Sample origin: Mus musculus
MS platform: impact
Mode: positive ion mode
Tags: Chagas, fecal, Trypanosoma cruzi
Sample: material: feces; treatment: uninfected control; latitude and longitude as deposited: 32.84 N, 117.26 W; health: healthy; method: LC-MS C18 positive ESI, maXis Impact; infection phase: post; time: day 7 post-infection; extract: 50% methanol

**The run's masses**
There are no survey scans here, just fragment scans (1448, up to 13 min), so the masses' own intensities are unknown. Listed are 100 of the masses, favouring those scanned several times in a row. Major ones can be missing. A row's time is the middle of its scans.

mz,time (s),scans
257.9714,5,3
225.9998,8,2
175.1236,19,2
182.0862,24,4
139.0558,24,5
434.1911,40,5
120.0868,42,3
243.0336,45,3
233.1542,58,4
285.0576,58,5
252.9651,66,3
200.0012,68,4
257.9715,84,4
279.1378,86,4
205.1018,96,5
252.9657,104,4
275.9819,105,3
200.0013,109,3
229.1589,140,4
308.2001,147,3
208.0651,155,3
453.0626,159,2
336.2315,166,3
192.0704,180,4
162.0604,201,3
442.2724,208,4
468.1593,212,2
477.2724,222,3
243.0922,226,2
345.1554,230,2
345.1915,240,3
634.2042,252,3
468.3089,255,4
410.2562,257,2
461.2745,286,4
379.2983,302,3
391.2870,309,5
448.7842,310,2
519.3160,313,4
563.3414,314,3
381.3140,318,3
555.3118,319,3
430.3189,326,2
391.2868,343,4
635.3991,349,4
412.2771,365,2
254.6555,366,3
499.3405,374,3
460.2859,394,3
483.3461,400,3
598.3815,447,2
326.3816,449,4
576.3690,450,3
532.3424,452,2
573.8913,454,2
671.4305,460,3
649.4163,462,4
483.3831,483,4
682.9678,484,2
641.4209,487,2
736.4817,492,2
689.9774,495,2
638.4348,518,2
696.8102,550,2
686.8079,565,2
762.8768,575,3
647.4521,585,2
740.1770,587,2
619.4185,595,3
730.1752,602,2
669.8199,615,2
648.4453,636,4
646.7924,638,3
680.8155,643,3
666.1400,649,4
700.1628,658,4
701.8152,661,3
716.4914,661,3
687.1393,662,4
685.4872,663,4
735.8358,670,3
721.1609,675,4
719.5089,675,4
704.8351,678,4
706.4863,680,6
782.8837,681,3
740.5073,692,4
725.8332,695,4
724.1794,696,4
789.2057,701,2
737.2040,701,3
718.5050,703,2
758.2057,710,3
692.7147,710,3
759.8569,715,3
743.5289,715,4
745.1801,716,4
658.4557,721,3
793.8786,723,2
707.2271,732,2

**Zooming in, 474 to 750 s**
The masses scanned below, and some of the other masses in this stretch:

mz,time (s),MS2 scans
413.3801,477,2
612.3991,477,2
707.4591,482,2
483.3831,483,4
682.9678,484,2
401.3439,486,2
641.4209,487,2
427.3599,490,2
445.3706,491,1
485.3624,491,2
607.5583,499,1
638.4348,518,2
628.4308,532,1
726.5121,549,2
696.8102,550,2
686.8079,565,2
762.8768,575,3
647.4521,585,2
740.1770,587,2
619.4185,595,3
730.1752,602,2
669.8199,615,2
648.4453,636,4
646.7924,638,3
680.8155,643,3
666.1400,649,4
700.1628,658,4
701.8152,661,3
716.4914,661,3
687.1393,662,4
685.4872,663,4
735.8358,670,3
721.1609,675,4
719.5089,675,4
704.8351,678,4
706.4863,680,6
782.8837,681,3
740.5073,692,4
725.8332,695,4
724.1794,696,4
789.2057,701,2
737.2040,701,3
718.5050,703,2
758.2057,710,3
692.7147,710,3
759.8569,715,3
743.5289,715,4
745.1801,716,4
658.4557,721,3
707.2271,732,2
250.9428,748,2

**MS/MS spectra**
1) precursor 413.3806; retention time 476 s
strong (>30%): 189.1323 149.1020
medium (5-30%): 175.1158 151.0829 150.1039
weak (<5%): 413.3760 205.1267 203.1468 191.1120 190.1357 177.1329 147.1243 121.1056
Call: Tentative composition C29H49O+. A better scan would help confirm this. Much of the strong signal is not assigned to this ion.

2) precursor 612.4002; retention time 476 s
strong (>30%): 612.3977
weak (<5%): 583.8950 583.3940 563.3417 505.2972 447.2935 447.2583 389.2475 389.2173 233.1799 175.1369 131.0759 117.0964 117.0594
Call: Unassigned.

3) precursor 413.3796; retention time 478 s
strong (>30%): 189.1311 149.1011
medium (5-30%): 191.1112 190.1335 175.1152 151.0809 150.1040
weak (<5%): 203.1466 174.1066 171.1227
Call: Tentative composition C29H49O+. A better scan would help confirm this. Much of the strong signal is not assigned to this ion.

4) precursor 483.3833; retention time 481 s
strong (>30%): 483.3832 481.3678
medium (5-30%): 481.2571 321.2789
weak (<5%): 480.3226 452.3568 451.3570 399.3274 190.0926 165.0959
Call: Tentative composition C30H52NaO3+. A better scan would help confirm this.

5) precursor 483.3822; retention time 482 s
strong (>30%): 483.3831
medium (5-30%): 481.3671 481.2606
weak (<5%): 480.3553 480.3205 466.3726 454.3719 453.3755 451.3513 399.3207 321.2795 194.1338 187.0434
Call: Tentative composition C30H52NaO3+. A better scan would help confirm this.

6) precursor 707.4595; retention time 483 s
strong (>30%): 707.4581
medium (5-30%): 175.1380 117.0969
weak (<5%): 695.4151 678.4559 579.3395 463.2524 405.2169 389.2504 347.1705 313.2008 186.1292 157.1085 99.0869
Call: Tentative composition C34H68NaO13+. A better scan would help confirm this.

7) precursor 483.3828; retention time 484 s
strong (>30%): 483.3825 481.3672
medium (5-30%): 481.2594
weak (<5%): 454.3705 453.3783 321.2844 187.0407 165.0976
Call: Tentative composition C30H52NaO3+. A better scan would help confirm this.

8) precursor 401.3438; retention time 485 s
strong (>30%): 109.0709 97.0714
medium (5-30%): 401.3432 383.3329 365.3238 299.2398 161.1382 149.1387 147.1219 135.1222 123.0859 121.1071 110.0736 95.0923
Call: Ion C27H45O2+, likely [M+H]+ of C27H44O2; structure open. Much of the strong signal is not assigned to this ion.

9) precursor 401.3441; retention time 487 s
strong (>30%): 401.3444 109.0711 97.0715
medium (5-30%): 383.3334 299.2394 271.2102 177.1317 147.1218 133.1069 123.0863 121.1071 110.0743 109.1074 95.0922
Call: Ion C27H45O2+, likely [M+H]+ of C27H44O2; structure open. Much of the strong signal is not assigned to this ion.

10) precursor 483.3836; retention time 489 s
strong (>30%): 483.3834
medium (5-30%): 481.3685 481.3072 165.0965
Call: Tentative composition C30H52NaO3+.

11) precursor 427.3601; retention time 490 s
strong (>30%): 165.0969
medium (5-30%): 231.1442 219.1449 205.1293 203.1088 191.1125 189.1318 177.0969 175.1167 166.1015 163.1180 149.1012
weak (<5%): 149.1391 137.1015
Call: Tentative composition C29H47O2+. A better scan would help confirm this. Much of the strong signal is not assigned to this ion.

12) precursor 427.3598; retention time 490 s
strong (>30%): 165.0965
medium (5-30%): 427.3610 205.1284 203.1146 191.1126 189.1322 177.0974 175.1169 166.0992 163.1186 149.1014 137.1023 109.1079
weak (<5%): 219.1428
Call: Tentative composition C29H47O2+. A better scan would help confirm this. Much of the strong signal is not assigned to this ion.

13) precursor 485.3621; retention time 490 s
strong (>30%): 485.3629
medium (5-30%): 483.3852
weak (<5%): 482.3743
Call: The ion is C29H50NaO4+. This ion alone may not settle the call.

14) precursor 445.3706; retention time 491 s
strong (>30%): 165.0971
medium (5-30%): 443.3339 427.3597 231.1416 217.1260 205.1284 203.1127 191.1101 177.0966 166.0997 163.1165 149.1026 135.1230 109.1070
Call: Tentative composition C29H49O3+. A better scan would help confirm this. Much of the strong signal is not assigned to this ion.

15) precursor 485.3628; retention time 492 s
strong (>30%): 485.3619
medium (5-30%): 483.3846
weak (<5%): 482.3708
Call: The ion is C29H50NaO4+. This ion alone may not settle the call.

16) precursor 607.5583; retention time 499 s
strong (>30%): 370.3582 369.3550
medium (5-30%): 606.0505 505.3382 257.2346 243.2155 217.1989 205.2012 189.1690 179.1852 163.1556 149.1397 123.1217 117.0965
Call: Small ions: 163.1556 C6H19N4O+, 149.1397 C5H17N4O+.

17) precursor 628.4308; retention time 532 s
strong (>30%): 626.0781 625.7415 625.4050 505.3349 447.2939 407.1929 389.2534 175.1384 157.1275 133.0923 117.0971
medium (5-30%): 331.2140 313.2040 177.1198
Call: Likely siloxane background ion. A better scan would help confirm this. Estimated probability 0.93.

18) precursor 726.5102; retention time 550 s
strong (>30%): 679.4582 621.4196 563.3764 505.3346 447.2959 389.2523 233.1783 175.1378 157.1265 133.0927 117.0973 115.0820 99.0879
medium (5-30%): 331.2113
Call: No annotation.

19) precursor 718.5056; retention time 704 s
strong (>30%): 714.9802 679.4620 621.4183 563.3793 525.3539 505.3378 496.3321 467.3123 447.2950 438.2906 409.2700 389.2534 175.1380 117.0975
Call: Candidate ion formulas, none certain: C38H73NO9P+ 0.14.

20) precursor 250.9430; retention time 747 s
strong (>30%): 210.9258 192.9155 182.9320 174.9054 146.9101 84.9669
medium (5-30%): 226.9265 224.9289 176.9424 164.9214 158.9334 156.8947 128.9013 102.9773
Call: Likely inorganic or metal-containing ion. Estimated probability 0.80.

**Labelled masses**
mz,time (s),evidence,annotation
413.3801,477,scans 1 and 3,tentatively C29H49O+ (the spectrum may be mixed)
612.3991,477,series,"likely an ethoxylated polymer, one of a series with steps of C2H4O"
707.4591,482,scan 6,"tentatively C34H68NaO13+, in a PEG-type series, so probably a contaminant"
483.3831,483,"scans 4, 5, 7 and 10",tentatively C30H52NaO3+
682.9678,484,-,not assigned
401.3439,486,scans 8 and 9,probably C27H44O2 [M+H]+ (the spectrum may be mixed)
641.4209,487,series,"likely an ethoxylated polymer, one of a series with steps of C2H4O"
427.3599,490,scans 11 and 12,tentatively C29H47O2+ (the spectrum may be mixed)
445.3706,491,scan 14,tentatively C29H49O3+ (the spectrum may be mixed)
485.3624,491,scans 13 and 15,probably C29H50NaO4+
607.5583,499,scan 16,not assigned
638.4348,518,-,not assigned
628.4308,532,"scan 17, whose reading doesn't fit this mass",not assigned
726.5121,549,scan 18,not assigned
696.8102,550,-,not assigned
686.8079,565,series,"likely an ethoxylated polymer, one of a series with steps of C2H4O"
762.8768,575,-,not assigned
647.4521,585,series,"likely an ethoxylated polymer, one of a series with steps of C2H4O"
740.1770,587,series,"likely an ethoxylated polymer, one of a series with steps of C2H4O"
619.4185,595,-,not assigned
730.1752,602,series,"likely an ethoxylated polymer, one of a series with steps of C2H4O"
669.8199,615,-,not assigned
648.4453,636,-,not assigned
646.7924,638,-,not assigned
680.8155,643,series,"likely an ethoxylated polymer, one of a series with steps of C2H4O"
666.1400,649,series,"likely an ethoxylated polymer, one of a series with steps of C2H4O"
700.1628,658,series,"likely an ethoxylated polymer, one of a series with steps of C2H4O"
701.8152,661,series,"likely an ethoxylated polymer, one of a series with steps of C2H4O"
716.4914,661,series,"likely an ethoxylated polymer, one of a series with steps of C2H4O"
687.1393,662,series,"likely an ethoxylated polymer, one of a series with steps of C2H4O"
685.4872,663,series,"likely an ethoxylated polymer, one of a series with steps of C2H4O"
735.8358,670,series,"likely an ethoxylated polymer, one of a series with steps of C2H4O"
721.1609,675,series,"likely an ethoxylated polymer, one of a series with steps of C2H4O"
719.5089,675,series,"likely an ethoxylated polymer, one of a series with steps of C2H4O"
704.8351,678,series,"likely an ethoxylated polymer, one of a series with steps of C2H4O"
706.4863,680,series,"likely an ethoxylated polymer, one of a series with steps of C2H4O"
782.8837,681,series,"likely an ethoxylated polymer, one of a series with steps of C2H4O"
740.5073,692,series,"likely an ethoxylated polymer, one of a series with steps of C2H4O"
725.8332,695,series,"likely an ethoxylated polymer, one of a series with steps of C2H4O"
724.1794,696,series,"likely an ethoxylated polymer, one of a series with steps of C2H4O"
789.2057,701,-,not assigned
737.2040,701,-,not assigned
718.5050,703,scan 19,not assigned
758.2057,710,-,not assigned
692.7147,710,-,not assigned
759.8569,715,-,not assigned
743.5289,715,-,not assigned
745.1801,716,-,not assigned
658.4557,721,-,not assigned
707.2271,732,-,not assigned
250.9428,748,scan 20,probably an inorganic or metal-containing ion